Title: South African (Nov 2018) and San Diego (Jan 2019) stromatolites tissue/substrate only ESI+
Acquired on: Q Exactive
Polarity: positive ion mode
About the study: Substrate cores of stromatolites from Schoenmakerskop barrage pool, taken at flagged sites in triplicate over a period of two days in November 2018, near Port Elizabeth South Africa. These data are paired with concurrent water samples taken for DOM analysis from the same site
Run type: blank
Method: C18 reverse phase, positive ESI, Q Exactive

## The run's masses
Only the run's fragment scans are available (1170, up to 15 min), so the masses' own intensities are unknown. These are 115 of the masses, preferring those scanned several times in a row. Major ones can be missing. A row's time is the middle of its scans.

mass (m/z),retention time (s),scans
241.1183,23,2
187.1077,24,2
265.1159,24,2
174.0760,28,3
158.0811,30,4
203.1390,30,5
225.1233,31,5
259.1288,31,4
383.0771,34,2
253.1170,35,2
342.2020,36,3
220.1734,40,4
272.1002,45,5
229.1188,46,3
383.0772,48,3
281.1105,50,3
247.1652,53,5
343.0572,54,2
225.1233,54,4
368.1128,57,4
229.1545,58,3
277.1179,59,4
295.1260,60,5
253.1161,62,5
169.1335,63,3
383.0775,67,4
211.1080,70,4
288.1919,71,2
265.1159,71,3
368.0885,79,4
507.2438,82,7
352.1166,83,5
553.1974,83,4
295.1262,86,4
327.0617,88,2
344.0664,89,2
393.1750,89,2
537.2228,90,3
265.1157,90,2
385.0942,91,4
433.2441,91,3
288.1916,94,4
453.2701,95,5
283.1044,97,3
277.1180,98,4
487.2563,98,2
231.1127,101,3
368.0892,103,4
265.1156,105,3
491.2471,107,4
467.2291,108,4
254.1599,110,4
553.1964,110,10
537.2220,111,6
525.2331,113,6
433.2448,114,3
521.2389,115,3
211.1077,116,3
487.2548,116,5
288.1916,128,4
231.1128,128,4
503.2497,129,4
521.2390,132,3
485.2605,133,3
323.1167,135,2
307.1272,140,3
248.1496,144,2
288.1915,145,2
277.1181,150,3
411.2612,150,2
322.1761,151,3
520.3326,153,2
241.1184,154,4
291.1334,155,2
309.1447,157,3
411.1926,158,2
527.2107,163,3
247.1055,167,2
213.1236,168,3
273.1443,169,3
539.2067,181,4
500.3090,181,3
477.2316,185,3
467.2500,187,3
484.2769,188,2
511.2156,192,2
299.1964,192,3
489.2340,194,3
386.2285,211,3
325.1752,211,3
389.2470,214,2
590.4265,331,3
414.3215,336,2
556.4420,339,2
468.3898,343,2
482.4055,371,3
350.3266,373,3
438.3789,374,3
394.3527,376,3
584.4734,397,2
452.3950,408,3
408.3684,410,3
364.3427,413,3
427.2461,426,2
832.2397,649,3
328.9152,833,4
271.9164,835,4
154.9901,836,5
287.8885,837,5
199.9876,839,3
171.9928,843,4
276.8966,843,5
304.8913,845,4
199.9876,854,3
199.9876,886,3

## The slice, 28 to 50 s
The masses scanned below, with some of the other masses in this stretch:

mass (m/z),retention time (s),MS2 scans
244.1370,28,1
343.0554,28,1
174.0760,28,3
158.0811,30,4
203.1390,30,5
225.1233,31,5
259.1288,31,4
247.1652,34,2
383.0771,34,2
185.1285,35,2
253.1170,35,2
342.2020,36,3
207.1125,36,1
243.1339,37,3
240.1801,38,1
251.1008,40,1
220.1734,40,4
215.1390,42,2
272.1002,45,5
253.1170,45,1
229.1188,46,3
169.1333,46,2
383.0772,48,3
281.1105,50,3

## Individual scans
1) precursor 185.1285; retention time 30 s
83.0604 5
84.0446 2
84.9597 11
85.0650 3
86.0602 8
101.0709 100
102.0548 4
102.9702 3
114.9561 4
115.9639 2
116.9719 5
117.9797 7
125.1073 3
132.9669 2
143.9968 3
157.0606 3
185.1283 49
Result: Likely formula C9H16N2O2 ([M+H]+, ion C9H17N2O2+).
Peak assignments: 83.0604: C4H7N2+; 86.0602: C4H8NO+ (loss of C5H9NO); 101.0709: C4H9N2O+ (loss of C5H8O); 102.0548: C4H8NO2+ (loss of C5H9N); 185.1283: C9H17N2O2+ (precursor)

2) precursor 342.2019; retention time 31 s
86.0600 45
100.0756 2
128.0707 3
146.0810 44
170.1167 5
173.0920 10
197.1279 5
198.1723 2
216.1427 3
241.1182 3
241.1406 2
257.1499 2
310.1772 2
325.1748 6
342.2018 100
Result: Likely formula C16H27N3O5 ([M+H]+, ion C16H28N3O5+). Likely class: Carboxylic acids and derivatives.
Peak assignments: 86.0600: C4H8NO+; 100.0756: C5H10NO+; 128.0707: C6H10NO2+; 146.0810: C6H12NO3+; 170.1167: C9H16NO2+; 173.0920: C7H13N2O3+; 197.1279: C10H17N2O2+; 241.1182: C11H17N2O4+; 257.1499: C12H21N2O4+ (loss of C4H7NO); 310.1772: C15H24N3O4+ (loss of CH4O); 325.1748: C16H25N2O5+ (loss of NH3); 342.2018: C16H28N3O5+ (precursor)

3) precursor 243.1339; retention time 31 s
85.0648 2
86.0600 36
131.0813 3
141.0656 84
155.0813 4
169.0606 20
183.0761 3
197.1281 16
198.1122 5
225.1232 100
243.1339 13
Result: Likely formula C11H18N2O4 ([M+H]+, ion C11H19N2O4+). Likely class: Carboxylic acids and derivatives.
Peak assignments: 86.0600: C4H8NO+; 141.0656: C6H9N2O2+; 155.0813: C7H11N2O2+ (loss of C4H8O2); 169.0606: C7H9N2O3+ (loss of C4H10O); 197.1281: C10H17N2O2+ (loss of CH2O2); 198.1122: C10H16NO3+ (loss of CH3NO); 225.1232: C11H17N2O3+ (loss of H2O); 243.1339: C11H19N2O4+ (precursor)
Possible structures for C11H18N2O4 [M+H]+ (probability): CC(C)CC1NC(=O)C2(O)CC(O)CN2C1=O: 9%; CC(C)CC1NC(=O)C2(O)C(O)CCN2C1=O (in silico): 6%; Matsudipeptide B, CCC(C)C1NC(=O)C2(OO)CCCN2C1=O: 5%; Actinozine A, CC(C)CC1NC(=O)C2(OO)CCCN2C1=O: 3%; something else: 77%

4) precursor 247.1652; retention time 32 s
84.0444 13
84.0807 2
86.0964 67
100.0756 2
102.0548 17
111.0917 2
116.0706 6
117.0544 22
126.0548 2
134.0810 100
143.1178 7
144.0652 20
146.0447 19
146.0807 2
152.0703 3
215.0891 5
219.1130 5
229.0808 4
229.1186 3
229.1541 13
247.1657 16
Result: Likely formula C11H22N2O4 ([M+H]+, ion C11H23N2O4+). Likely class: Carboxylic acids and derivatives.
Peak assignments: 84.0444: C4H6NO+; 86.0964: C5H12N+; 102.0548: C4H8NO2+; 116.0706: C5H10NO2+; 117.0544: C5H9O3+; 134.0810: C5H12NO3+; 143.1178: C7H15N2O+; 144.0652: C6H10NO3+; 146.0447: C5H8NO4+; 229.1541: C11H21N2O3+ (loss of H2O); 247.1657: C11H23N2O4+ (precursor)
Possible structures for C11H22N2O4 [M+H]+ (probability): 4-[(2-amino-4-methylpentanoyl)amino]-3-methoxybutanoic acid, COC(CNC(=O)C(N)CC(C)C)CC(=O)O: 11%; COC(=O)CC(O)CNC(=O)C(N)CC(C)C (in silico): 4%; something else: 85%

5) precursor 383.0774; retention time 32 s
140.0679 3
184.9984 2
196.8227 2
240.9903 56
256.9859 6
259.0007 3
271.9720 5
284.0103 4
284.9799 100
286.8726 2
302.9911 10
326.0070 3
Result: Probably not a sample metabolite as such: iron adduct ion, FeC16H23O7+. This scan alone may not settle the call.

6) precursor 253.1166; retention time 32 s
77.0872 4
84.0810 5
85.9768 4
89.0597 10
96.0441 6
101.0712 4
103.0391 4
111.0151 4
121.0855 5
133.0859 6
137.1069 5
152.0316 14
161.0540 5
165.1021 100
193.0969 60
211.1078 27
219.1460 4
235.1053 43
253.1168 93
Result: Best ion formula, uncertain: C10H18N2NaO4+. This ion alone may not settle the call.
Peak assignments: 84.0810: C5H10N+; 89.0597: C4H9O2+; 96.0441: C5H6NO+; 101.0712: C4H9N2O+; 103.0391: C4H7O3+; 121.0855: C5H13O3+; 133.0859: C6H13O3+; 137.1069: C8H13N2+; 152.0316: C5H7NNaO3+; 161.0540: C3H10N2NaO4+ (loss of C7H8); 165.1021: C9H13N2O+; 193.0969: C10H13N2O2+; 211.1078: C10H15N2O3+; 235.1053: C10H16N2NaO3+ (loss of H2O); 253.1168: C10H18N2NaO4+ (precursor)

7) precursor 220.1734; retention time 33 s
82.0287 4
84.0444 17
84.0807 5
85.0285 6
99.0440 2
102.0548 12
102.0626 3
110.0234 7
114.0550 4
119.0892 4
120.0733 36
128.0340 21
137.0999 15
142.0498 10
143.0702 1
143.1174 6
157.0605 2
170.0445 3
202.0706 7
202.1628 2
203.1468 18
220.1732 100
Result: Losses from the precursor: NH3 to 203.1468.

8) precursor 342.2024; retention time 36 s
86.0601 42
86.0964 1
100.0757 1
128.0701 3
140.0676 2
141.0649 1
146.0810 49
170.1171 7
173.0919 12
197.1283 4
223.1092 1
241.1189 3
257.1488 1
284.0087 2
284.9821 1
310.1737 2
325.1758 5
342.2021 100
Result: Likely formula C16H27N3O5 ([M+H]+, ion C16H28N3O5+). Likely class: Carboxylic acids and derivatives.
Peak assignments: 86.0601: C4H8NO+; 128.0701: C6H10NO2+; 146.0810: C6H12NO3+; 170.1171: C9H16NO2+; 173.0919: C7H13N2O3+; 197.1283: C10H17N2O2+; 241.1189: C11H17N2O4+; 325.1758: C16H25N2O5+ (loss of NH3); 342.2021: C16H28N3O5+ (precursor)

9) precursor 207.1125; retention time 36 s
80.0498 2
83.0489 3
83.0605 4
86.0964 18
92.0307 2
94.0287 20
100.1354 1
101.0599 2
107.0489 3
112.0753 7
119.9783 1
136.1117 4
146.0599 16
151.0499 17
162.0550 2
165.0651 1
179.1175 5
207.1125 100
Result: Likely formula C11H14N2O2 ([M+H]+, ion C11H15N2O2+).
Peak assignments: 80.0498: C5H6N+; 83.0489: C5H7O+; 83.0605: C4H7N2+; 86.0964: C5H12N+; 94.0287: C5H4NO+; 101.0599: C5H9O2+; 107.0489: C7H7O+; 112.0753: C6H10NO+ (loss of C5H5NO); 136.1117: C9H14N+ (loss of C2HNO2); 146.0599: C9H8NO+ (loss of C2H7NO); 151.0499: C7H7N2O2+ (loss of C4H8); 162.0550: C9H8NO2+ (loss of C2H7N); 165.0651: C8H9N2O2+ (loss of C3H6); 179.1175: C10H15N2O+ (loss of CO); 207.1125: C11H15N2O2+ (precursor)
Possible structures for C11H14N2O2 [M+H]+ (probability): CC(C)CC1NC(=O)c2cccn2C1=O: 43%; CCC(C)C1NC(=O)c2cccn2C1=O (in silico): 7%; something else: 50%

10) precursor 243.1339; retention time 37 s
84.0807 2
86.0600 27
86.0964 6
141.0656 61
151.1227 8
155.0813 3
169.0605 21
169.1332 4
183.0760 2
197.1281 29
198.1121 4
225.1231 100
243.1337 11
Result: Likely formula C11H18N2O4 ([M+H]+, ion C11H19N2O4+). Likely class: Carboxylic acids and derivatives.
Peak assignments: 86.0600: C4H8NO+; 86.0964: C5H12N+; 141.0656: C6H9N2O2+; 151.1227: C9H15N2+ (loss of C2H4O4); 169.0605: C7H9N2O3+ (loss of C4H10O); 169.1332: C9H17N2O+ (loss of C2H2O3); 197.1281: C10H17N2O2+ (loss of CH2O2); 225.1231: C11H17N2O3+ (loss of H2O); 243.1337: C11H19N2O4+ (precursor)

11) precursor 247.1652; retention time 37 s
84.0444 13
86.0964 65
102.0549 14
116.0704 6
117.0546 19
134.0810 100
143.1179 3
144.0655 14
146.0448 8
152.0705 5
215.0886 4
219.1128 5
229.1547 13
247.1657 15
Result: Likely formula C11H22N2O4 ([M+H]+, ion C11H23N2O4+). Likely class: Carboxylic acids and derivatives.
Peak assignments: 84.0444: C4H6NO+; 86.0964: C5H12N+; 102.0549: C4H8NO2+; 116.0704: C5H10NO2+; 117.0546: C5H9O3+; 134.0810: C5H12NO3+; 144.0655: C6H10NO3+; 146.0448: C5H8NO4+; 152.0705: C8H10NO2+; 229.1547: C11H21N2O3+ (loss of H2O); 247.1657: C11H23N2O4+ (precursor)
Possible structures for C11H22N2O4 [M+H]+ (probability): 4-[(2-amino-4-methylpentanoyl)amino]-3-methoxybutanoic acid, COC(CNC(=O)C(N)CC(C)C)CC(=O)O: 11%; COC(=O)CC(O)CNC(=O)C(N)CC(C)C (in silico): 4%; something else: 85%

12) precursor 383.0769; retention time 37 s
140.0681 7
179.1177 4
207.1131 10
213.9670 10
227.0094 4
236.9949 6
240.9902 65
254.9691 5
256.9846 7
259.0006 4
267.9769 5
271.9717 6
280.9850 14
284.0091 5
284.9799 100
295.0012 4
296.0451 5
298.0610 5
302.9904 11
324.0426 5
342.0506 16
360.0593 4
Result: Probably not a sample metabolite as such: iron adduct ion, FeC16H23O7+.

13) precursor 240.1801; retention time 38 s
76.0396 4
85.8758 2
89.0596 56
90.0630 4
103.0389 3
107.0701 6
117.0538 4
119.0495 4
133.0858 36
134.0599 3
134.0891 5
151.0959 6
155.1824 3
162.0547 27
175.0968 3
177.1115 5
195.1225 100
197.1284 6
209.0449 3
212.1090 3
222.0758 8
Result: Likely 3,6,9,12-Tetraoxatetradecan-1-ol, CCOCCOCCOCCOCCO (C10H22O5, [M+NH4]+). Likely class: Organooxygen compounds.
Peak assignments: 89.0596: C4H9O2+; 107.0701: C4H11O3+ (*OCCOCCO); 151.0959: C6H15O4+ (*OCCOCCOCCO); 177.1115: C8H17O4+; 195.1225: C8H19O5+ (loss of C2H7N)
Possible structures for C10H22O5 [M+NH4]+ (probability): 3,6,9,12-Tetraoxatetradecan-1-ol, CCOCCOCCOCCOCCO: 71%; something else: 29%

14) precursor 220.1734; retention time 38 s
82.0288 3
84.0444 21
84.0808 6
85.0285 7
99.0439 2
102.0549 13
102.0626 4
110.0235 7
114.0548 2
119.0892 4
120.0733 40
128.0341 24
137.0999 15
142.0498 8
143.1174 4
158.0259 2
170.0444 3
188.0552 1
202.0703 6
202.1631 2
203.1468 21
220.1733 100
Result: Losses from the precursor: NH3 to 203.1468.

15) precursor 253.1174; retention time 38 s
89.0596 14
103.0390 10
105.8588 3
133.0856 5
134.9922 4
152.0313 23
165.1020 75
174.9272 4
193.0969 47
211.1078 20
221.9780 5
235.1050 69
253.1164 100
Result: Losses from the precursor: C2H2O to 211.1078, C2H4O2 to 193.0969. Low-mass fragments fit 165.1020 C9H13N2O+, 103.0390 C4H7O3+, 89.0596 C4H9O2+.

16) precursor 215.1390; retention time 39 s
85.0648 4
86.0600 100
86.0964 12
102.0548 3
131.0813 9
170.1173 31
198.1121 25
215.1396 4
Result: Likely formula C10H18N2O3 ([M+H]+, ion C10H19N2O3+). Likely class: Carboxylic acids and derivatives.
Peak assignments: 85.0648: C5H9O+; 86.0600: C4H8NO+; 86.0964: C5H12N+; 131.0813: C5H11N2O2+ (loss of C5H8O); 170.1173: C9H16NO2+ (loss of CH3NO); 198.1121: C10H16NO3+ (loss of NH3); 215.1396: C10H19N2O3+ (precursor)

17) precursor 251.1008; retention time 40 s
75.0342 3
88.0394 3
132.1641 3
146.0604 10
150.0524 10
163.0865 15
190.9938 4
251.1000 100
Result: Likely formula C10H16N2O4 ([M+Na]+, ion C10H16N2NaO4+). Likely class: Carboxylic acids and derivatives. This ion alone may not settle the call.
Peak assignments: 88.0394: C3H6NO2+; 146.0604: C9H8NO+; 150.0524: C6H9NNaO2+; 163.0865: C9H11N2O+; 251.1000: C10H16N2NaO4+ (precursor)

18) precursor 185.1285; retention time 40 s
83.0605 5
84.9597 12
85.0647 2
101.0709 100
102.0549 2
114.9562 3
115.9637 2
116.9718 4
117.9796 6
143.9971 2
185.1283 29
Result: Likely formula C9H16N2O2 ([M+H]+, ion C9H17N2O2+).
Peak assignments: 83.0605: C4H7N2+; 101.0709: C4H9N2O+ (loss of C5H8O); 185.1283: C9H17N2O2+ (precursor)

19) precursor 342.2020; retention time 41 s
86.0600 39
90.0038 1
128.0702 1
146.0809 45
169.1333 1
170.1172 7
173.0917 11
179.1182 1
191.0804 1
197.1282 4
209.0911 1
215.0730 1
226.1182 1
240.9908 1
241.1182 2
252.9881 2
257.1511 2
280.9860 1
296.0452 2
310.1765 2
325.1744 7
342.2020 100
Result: Likely formula C16H27N3O5 ([M+H]+, ion C16H28N3O5+). Likely class: Carboxylic acids and derivatives.
Peak assignments: 86.0600: C4H8NO+; 146.0809: C6H12NO3+; 170.1172: C9H16NO2+; 173.0917: C7H13N2O3+; 197.1282: C10H17N2O2+; 241.1182: C11H17N2O4+; 310.1765: C15H24N3O4+ (loss of CH4O); 325.1744: C16H25N2O5+ (loss of NH3); 342.2020: C16H28N3O5+ (precursor)

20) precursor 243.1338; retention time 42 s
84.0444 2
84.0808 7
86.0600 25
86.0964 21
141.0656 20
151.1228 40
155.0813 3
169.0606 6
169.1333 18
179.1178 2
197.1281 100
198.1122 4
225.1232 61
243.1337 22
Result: Likely formula C11H18N2O4 ([M+H]+, ion C11H19N2O4+). Likely class: Carboxylic acids and derivatives.
Peak assignments: 84.0808: C5H10N+; 86.0600: C4H8NO+; 86.0964: C5H12N+; 141.0656: C6H9N2O2+; 151.1228: C9H15N2+ (loss of C2H4O4); 169.0606: C7H9N2O3+ (loss of C4H10O); 169.1333: C9H17N2O+ (loss of C2H2O3); 197.1281: C10H17N2O2+ (loss of CH2O2); 225.1232: C11H17N2O3+ (loss of H2O); 243.1337: C11H19N2O4+ (precursor)
Possible structures for C11H18N2O4 [M+H]+ (probability): CC(C)CC1NC(=O)C2(O)CC(O)CN2C1=O: 6%; CC(C)CC1NC(=O)C(CCC(=O)O)NC1=O: 4%; something else: 90%

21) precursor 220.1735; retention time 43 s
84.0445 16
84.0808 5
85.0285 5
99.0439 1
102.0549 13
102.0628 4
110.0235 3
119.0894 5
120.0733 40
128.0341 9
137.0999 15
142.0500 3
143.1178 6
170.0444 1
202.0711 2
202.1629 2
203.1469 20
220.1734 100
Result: Losses from the precursor: NH3 to 203.1469.

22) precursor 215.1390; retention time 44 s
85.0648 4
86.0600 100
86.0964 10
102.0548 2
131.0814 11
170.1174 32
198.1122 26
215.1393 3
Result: Likely formula C10H18N2O3 ([M+H]+, ion C10H19N2O3+). Likely class: Carboxylic acids and derivatives.
Peak assignments: 85.0648: C5H9O+; 86.0600: C4H8NO+; 86.0964: C5H12N+; 131.0814: C5H11N2O2+ (loss of C5H8O); 170.1174: C9H16NO2+ (loss of CH3NO); 198.1122: C10H16NO3+ (loss of NH3); 215.1393: C10H19N2O3+ (precursor)

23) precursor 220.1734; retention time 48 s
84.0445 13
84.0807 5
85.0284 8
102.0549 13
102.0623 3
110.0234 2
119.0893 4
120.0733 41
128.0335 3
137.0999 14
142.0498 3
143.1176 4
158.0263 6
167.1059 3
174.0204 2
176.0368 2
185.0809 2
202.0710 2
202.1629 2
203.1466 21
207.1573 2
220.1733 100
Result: Losses from the precursor: NH3 to 203.1466.

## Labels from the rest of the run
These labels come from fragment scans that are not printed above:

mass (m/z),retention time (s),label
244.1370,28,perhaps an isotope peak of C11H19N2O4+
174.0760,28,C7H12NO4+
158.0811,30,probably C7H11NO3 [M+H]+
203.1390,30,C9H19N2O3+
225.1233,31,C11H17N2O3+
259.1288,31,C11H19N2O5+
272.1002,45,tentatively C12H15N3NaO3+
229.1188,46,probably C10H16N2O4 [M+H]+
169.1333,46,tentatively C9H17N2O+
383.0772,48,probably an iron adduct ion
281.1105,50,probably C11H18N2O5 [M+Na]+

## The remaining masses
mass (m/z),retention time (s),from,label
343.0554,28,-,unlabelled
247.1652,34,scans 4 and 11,probably C11H22N2O4 [M+H]+
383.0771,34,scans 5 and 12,probably an iron adduct ion
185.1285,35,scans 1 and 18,probably C9H16N2O2 [M+H]+
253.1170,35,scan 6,tentatively C10H18N2NaO4+
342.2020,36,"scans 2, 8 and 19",probably C16H27N3O5 [M+H]+
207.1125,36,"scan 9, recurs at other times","probably C11H14N2O2 [M+H]+ (perhaps background, or a peak's tail)"
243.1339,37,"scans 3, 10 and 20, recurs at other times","probably C11H18N2O4 [M+H]+ (perhaps background, or a peak's tail)"
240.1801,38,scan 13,"likely 3,6,9,12-Tetraoxatetradecan-1-ol, C10H22O5 [M+NH4]+, usually a lab contaminant"
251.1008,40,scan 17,probably C10H16N2O4 [M+Na]+
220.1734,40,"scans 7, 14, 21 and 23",unlabelled
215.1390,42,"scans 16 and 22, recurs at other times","probably C10H18N2O3 [M+H]+ (perhaps background, or a peak's tail)"
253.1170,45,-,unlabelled